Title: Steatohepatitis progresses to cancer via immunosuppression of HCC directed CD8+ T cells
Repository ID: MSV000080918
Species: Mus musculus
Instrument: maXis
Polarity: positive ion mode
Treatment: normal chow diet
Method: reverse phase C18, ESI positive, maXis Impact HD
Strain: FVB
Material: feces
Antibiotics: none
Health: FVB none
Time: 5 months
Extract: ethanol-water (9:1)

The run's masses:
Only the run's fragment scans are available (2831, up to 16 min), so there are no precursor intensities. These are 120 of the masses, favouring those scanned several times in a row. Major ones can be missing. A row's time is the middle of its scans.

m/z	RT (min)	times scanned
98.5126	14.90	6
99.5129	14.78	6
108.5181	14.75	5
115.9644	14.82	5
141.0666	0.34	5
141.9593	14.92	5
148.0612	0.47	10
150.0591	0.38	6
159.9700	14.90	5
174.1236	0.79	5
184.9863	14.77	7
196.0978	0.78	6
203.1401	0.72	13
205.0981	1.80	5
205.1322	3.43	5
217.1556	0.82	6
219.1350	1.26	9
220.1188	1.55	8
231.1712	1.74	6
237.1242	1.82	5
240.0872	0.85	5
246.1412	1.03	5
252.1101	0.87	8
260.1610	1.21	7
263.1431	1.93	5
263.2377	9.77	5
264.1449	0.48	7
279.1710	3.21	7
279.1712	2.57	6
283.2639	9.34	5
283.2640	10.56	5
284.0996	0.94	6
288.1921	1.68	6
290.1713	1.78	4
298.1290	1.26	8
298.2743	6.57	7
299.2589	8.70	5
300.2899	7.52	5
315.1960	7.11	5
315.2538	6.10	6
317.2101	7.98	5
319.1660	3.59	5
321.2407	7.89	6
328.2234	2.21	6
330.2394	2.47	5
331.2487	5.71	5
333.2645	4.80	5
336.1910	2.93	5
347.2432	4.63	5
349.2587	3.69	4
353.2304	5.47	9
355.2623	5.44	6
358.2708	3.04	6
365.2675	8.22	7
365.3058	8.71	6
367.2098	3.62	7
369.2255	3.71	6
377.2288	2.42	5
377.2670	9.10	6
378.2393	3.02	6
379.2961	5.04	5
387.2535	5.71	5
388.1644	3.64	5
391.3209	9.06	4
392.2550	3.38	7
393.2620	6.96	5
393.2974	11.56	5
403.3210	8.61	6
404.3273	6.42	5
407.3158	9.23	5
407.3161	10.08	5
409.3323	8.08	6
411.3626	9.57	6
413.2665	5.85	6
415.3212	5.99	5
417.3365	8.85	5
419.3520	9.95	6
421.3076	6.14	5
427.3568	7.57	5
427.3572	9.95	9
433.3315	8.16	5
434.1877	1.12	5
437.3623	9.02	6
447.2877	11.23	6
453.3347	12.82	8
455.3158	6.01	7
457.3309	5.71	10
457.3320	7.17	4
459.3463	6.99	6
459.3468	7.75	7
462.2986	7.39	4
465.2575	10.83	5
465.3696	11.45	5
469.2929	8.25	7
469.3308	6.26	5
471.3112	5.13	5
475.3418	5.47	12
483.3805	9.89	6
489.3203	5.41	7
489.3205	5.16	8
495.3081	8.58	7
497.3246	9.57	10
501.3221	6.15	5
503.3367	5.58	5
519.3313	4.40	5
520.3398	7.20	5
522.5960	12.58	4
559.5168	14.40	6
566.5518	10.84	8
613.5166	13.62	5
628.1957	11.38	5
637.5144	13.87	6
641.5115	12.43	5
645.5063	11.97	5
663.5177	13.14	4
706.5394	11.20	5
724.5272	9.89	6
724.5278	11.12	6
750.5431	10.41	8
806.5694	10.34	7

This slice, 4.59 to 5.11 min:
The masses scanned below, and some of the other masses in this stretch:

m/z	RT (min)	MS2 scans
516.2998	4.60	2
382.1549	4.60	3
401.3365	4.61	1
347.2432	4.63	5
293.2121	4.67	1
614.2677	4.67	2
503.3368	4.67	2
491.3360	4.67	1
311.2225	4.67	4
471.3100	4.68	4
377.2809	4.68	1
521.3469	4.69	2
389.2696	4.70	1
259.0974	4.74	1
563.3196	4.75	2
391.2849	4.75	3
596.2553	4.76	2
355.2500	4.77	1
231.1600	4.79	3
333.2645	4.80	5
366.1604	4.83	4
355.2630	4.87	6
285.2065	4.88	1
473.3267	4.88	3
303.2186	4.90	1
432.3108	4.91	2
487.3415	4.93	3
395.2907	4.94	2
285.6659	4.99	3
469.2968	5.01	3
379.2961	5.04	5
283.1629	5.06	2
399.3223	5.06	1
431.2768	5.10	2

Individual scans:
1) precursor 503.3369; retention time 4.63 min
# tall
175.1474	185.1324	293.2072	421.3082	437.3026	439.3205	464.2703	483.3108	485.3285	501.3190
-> Ion formula probably C30H47O6+.

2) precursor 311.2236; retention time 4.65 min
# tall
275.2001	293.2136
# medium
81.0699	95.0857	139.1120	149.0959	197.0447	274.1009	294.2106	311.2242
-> Ion C18H31O4+, likely [M+H]+ of C18H30O4; structure open. This scan alone may not settle the call.
Annotated peaks: 81.0699 = C6H9+; 95.0857 = C7H11+; 139.1120 = C9H15O+; 149.0959 = C10H13O+; 293.2136 = C18H29O3+ (loss of H2O); 311.2242 = C18H31O4+ (precursor)

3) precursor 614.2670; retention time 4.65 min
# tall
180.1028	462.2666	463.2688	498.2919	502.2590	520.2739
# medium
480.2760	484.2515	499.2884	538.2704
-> No formula scored well. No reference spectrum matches.

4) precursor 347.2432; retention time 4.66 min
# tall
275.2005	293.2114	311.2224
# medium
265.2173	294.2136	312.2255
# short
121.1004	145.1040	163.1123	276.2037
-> Ion C18H35O6+, likely [M+H]+ of C18H34O6; structure open.
Annotated peaks: 163.1123 = C11H15O+; 265.2173 = C17H29O2+; 275.2005 = C18H27O2+; 293.2114 = C18H29O3+ (loss of 3 H2O); 311.2224 = C18H31O4+ (loss of 2 H2O)

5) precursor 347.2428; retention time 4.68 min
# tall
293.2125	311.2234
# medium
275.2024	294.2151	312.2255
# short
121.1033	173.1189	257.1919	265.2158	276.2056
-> Ion C18H35O6+, likely [M+H]+ of C18H34O6; structure open. Class: Fatty Acyls.
Ranked candidates for C18H34O6 [M+H]+: Phloionic acid, O=C(O)CCCCCCCC(O)C(O)CCCCCCCC(=O)O (0.46); 13-(2,3-dihydroxycyclopentyl)-6,7-dihydroxytridecanoic acid, O=C(O)CCCCC(O)C(O)CCCCCCC1CCC(O)C1O (0.03); something else (0.51)
Annotated peaks: 173.1189 = C9H17O3+; 257.1919 = C18H25O+; 275.2024 = C18H27O2+; 293.2125 = C18H29O3+ (loss of 3 H2O); 311.2234 = C18H31O4+ (loss of 2 H2O)

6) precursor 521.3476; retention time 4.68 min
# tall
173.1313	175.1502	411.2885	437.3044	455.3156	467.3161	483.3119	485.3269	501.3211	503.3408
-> Mass differences fit H2O to 503.3408, 2 H2O to 485.3269, 3 H2O to 467.3161. No formula scored well. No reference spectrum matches.

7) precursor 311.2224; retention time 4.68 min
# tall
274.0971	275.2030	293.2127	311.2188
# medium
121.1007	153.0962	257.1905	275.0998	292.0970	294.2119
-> Appears at about the same time as scan 4, and the two masses fit one molecule, C18H34O6, as [M+H]+ there and [M+H-2H2O]+ here. That would make the ion C18H31O4+.

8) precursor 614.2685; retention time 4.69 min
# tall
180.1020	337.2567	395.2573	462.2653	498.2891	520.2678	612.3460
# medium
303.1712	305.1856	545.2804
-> Ion formula probably C26H48NO11S2+. This ion alone may not settle the call.
Annotated peaks: 180.1020 = C10H14NO2+; 337.2567 = C21H37OS+

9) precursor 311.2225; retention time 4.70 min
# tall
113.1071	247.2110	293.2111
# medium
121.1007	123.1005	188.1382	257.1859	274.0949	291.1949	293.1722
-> Elutes with scan 4, and the two masses fit one molecule, C18H34O6, as [M+H]+ there and [M+H-2H2O]+ here. Without that clue: Fragments with one fitting formula: 113.1071 C6H13N2+. No formula scored well. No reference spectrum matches.

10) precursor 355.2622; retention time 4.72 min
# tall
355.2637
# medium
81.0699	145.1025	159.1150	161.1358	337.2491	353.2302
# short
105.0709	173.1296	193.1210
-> Ion formula probably C24H35O2+.

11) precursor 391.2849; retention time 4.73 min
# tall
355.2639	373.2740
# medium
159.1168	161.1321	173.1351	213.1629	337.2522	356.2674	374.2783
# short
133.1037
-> Ion formula C24H39O4+; adduct and structure open. This scan alone may not settle the call.
Annotated peaks: 159.1168 = C12H15+; 355.2639 = C24H35O2+ (loss of 2 H2O); 373.2740 = C24H37O3+ (loss of H2O)

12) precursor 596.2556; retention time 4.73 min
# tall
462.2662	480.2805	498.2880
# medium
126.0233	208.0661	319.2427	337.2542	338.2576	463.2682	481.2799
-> [M+H]+ of C26H45NO10S2; a weak lead is 3-Sulfocholyltaurine, CC(CCC(=O)NCCS(=O)(=O)O)C1CCC2C3C(O)CC4CC(OS(=O)(=O)O)CCC4(C)C3CC(O)C12C or something close to it. Class: Steroids and steroid derivatives.
Ranked candidates for C26H45NO10S2 [M+H]+: 3-Sulfocholyltaurine, CC(CCC(=O)NCCS(=O)(=O)O)C1CCC2C3C(O)CC4CC(OS(=O)(=O)O)CCC4(C)C3CC(O)C12C (0.32); CC(CCC(=O)NCCS(=O)(=O)O)C1CCC2C3C(OS(=O)(=O)O)CC4CC(O)CCC4(C)C3CC(O)C12C (0.07); CC(CCC(=O)NCCS(=O)(=O)O)C1CCC2C3C(OS(=O)(=O)O)C(O)C4CC(O)CCC4(C)C3CCC12C (0.03); something else (0.58)
Annotated peaks: 126.0233 = C2H8NO3S+; 319.2427 = C24H31+; 337.2542 = C24H33O+; 480.2805 = C22H42NO10+; 481.2799 = C26H41O8+

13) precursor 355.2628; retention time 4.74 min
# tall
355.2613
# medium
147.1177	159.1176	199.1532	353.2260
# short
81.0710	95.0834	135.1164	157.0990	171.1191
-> Fragments with one fitting formula: 159.1176 C12H15+, 147.1177 C11H15+, 81.0710 C6H9+. No formula scored well. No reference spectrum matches.

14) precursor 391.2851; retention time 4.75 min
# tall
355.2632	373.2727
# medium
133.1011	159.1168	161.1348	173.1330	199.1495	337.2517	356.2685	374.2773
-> [M+H-H2O]+ of C24H40O5; a weak lead is cholic acid, CC(CCC(=O)O)C1CCC2C3C(O)CC4CC(O)CCC4(C)C3CC(O)C12C or something close to it.

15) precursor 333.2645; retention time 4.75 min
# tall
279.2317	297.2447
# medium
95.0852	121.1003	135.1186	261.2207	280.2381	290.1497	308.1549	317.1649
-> Ion formula C18H37O5+; adduct and structure open.
Ranked candidates for C18H36O5 [M+H]+: Isophloionolic acid, O=C(O)CCCCCCCC(O)C(O)CCCCCCCCO (0.04); 9,10,12-trihydroxyoctadecanoic acid, CCCCCCC(O)CC(O)C(O)CCCCCCCC(=O)O (0.03); 9,10,13-trihydroxystearic acid, CCCCCC(O)CCC(O)C(O)CCCCCCCC(=O)O (0.03); something else (0.90)
Annotated peaks: 95.0852 = C7H11+; 279.2317 = C18H31O2+ (loss of 3 H2O); 297.2447 = C18H33O3+ (loss of 2 H2O)

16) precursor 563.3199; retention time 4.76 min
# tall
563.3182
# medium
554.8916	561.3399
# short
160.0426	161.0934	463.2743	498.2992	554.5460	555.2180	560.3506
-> Ion formula probably C29H48NaO9+. This ion alone may not settle the call.

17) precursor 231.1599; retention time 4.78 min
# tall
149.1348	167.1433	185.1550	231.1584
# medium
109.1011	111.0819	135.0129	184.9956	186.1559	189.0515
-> Ion C12H23O4+, likely [M+H]+ of C12H22O4; structure open.
Annotated peaks: 109.1011 = C8H13+; 111.0819 = C7H11O+; 167.1433 = C11H19O+ (loss of CH2O2 + H2O); 185.1550 = C11H21O2+ (loss of CH2O2); 231.1584 = C12H23O4+ (precursor)

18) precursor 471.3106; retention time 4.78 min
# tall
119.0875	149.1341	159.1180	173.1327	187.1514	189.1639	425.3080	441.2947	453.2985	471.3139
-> Ion formula C29H43O5+; adduct and structure open.

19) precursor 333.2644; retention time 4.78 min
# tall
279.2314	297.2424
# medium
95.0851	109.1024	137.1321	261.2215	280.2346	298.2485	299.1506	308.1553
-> Ion formula probably C18H37O5+. This scan alone may not settle the call.

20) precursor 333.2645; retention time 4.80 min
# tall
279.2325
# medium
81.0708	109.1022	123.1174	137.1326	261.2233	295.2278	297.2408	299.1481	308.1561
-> Ion C18H37O5+, likely [M+H]+ of C18H36O5; structure open.
Annotated peaks: 81.0708 = C6H9+; 109.1022 = C8H13+; 123.1174 = C9H15+; 137.1326 = C10H17+; 261.2233 = C18H29O+; 279.2325 = C18H31O2+ (loss of 3 H2O)

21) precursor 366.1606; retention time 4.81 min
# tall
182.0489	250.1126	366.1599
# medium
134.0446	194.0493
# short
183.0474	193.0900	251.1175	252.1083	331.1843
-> Ion C16H24N5O3S+, likely [M+H]+ of C16H23N5O3S; structure open.
Ranked candidates for C16H23N5O3S [M+H]+: CSc1nc(NCC=C(C)C)c2ncn(C3CC(O)C(CO)O3)c2n1 (in silico) (0.19); something else (0.81)
Annotated peaks: 182.0489 = C11H6N2O+•; 183.0474 = C9H11O2S+; 193.0900 = C8H17O3S+; 194.0493 = C7H8N5S+; 250.1126 = C11H16N5S+; 366.1599 = C16H24N5O3S+ (precursor)

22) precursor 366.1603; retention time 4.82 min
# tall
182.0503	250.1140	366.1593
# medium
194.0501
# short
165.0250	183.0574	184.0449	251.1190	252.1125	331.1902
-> Ion C16H24N5O3S+, likely [M+H]+ of C16H23N5O3S; structure open.
Ranked candidates for C16H23N5O3S [M+H]+: CSc1nc(NCC=C(C)C)c2ncn(C3CC(O)C(CO)O3)c2n1 (in silico) (0.19); something else (0.81)
Annotated peaks: 182.0503 = C6H8N5S+; 194.0501 = C7H8N5S+; 250.1140 = C11H16N5S+; 252.1125 = C7H18N5O3S+; 366.1593 = C16H24N5O3S+ (precursor)

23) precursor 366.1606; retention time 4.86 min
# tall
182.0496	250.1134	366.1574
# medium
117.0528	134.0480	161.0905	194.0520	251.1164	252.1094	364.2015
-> No formula scored well. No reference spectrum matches.

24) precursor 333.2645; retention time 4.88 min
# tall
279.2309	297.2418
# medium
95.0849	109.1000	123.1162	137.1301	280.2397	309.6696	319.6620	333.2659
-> Ion formula probably C18H37O5+.

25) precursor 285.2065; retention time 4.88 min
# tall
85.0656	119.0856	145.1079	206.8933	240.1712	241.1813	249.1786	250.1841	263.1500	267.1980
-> Ion formula probably C16H29O4+. Some main peaks are unassigned, so the spectrum may be mixed.

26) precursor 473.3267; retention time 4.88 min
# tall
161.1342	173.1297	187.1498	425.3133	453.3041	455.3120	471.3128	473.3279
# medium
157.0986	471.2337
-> Ion formula C29H45O5+; adduct and structure open. Some main peaks are unassigned, so the spectrum may be mixed.

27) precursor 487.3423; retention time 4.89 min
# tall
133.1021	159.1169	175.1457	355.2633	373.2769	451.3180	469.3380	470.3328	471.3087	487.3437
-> Ion formula C30H47O5+; adduct and structure open.

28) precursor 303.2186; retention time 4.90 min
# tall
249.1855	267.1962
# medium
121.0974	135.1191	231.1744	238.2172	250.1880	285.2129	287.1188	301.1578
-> Ion formula probably C16H31O5+.
Annotated peaks: 231.1744 = C16H23O+; 249.1855 = C16H25O2+ (loss of 3 H2O); 267.1962 = C16H27O3+ (loss of 2 H2O)

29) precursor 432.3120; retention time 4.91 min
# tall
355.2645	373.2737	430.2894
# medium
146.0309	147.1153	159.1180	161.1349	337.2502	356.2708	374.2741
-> Ion formula C26H42NO4+; adduct and structure open.

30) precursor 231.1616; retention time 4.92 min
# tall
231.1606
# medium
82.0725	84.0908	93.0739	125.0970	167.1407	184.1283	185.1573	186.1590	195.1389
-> Mass differences fit CH2O2 to 185.1573. Fragments with one fitting formula: 125.0970 C8H13O+. No formula scored well. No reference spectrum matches.

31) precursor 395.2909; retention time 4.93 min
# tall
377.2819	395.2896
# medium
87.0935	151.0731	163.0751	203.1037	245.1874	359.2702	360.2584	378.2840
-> Mass differences fit H2O to 377.2819, 2 H2O to 359.2702. Formula candidates: C22H39N2O4+, score 0.92. Top candidate: [M+H]+ of C22H38N2O4. Under C22H39N2O4+: fragments: 377.2819 C22H37N2O3+, 359.2702 C22H35N2O2+, 245.1874 C12H25N2O3+, 203.1037 C8H15N2O4+. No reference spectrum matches.

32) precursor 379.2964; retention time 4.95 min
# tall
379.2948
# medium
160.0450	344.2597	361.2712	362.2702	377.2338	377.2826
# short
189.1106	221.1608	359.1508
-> Ion formula probably C22H39N2O3+.

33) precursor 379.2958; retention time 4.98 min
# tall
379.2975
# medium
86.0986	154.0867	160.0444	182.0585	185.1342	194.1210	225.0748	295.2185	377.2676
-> Ion formula probably C22H39N2O3+. This scan alone may not settle the call.

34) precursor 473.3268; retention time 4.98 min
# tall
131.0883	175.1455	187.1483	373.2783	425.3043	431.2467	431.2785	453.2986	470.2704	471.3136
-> Ion formula probably C29H45O5+. Some main peaks are unassigned, so the spectrum may be mixed.

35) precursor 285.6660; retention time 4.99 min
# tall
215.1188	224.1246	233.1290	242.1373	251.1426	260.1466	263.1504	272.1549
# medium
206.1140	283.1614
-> No formula scored well. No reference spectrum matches.

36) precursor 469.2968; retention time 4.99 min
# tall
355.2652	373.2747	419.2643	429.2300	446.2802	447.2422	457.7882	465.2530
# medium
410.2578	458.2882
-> No formula scored well. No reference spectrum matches.

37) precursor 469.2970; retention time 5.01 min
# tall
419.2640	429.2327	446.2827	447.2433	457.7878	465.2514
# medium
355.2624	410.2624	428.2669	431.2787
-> No formula scored well. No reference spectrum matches.

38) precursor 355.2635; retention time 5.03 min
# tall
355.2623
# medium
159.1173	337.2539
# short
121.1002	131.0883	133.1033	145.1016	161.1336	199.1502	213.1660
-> Mass differences fit H2O to 337.2539. Formula candidates: C24H35O2+, score 0.93. Under C24H35O2+: assigned product ions: 337.2539 C24H33O+, 213.1660 C16H21+, 199.1502 C15H19+, 161.1336 C12H17+, 159.1173 C12H15+, 145.1016 C11H13+. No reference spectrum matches.

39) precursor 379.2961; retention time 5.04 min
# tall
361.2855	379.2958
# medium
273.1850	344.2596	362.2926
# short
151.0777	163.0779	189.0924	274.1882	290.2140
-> Ion C22H39N2O3+, likely [M+H]+ of C22H38N2O3; structure open.
Annotated peaks: 189.0924 = C12H13O2+; 290.2140 = C18H28NO2+ (loss of C4H11NO); 344.2596 = C22H34NO2+ (loss of H2O + NH3); 361.2855 = C22H37N2O2+ (loss of H2O); 362.2926 = C22H38N2O2+•; 379.2958 = C22H39N2O3+ (precursor)

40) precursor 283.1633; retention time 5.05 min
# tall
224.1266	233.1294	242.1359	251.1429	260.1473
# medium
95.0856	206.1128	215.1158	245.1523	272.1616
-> Ion formula probably C12H24N2NaO4+. Some main peaks are unassigned, so the spectrum may be mixed.

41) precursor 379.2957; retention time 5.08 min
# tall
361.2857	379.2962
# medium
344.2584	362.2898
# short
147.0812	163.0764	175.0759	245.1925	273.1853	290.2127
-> Ion C22H39N2O3+, likely [M+H]+ of C22H38N2O3; structure open.
Annotated peaks: 147.0812 = C10H11O+; 163.0764 = C10H11O2+; 175.0759 = C11H11O2+; 245.1925 = C17H25O+; 290.2127 = C18H28NO2+ (loss of C4H11NO); 344.2584 = C22H34NO2+ (loss of H2O + NH3); 361.2857 = C22H37N2O2+ (loss of H2O); 379.2962 = C22H39N2O3+ (precursor)

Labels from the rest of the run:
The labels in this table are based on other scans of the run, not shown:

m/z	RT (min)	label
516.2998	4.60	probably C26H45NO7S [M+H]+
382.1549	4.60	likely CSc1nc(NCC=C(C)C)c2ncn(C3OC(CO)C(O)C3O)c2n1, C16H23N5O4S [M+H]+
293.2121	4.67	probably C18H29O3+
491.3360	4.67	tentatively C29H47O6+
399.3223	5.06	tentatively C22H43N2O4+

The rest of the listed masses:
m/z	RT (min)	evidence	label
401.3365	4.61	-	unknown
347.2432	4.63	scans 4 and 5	probably C18H34O6 [M+H]+
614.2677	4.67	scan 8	tentatively C26H48NO11S2+
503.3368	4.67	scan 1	tentatively C30H47O6+
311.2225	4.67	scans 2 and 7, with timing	probably [M+H-2H2O]+ of the molecule that gives 347.2432 (C18H34O6)
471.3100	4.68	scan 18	probably C29H43O5+
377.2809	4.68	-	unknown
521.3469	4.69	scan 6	unknown
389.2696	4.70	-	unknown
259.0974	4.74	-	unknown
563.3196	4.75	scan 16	tentatively C29H48NaO9+
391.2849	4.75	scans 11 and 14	tentatively cholic acid or an isomer, C24H40O5 [M+H-H2O]+
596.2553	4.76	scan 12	tentatively 3-Sulfocholyltaurine or an isomer, C26H45NO10S2 [M+H]+
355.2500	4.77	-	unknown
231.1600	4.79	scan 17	probably C12H22O4 [M+H]+
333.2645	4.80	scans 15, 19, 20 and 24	probably C18H36O5 [M+H]+
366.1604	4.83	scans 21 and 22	probably C16H23N5O3S [M+H]+
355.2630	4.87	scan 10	tentatively C24H35O2+
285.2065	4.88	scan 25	tentatively C16H29O4+ (the spectrum may be mixed)
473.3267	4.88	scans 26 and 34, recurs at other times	probably C29H45O5+ (the spectrum may be mixed) (perhaps background, or a peak's tail)
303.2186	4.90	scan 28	tentatively C16H31O5+
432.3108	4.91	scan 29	probably C26H42NO4+
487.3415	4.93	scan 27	probably C30H47O5+
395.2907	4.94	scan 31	unknown
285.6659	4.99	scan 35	unknown
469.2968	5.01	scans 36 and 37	unknown
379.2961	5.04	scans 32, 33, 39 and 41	probably C22H38N2O3 [M+H]+
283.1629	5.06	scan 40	tentatively C12H24N2NaO4+ (the spectrum may be mixed)
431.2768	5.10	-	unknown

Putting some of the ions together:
- At 4.63 min, 2 masses probably come from one molecule, C18H34O6: 347.2432 [M+H]+ and 311.2225 [M+H-2H2O]+.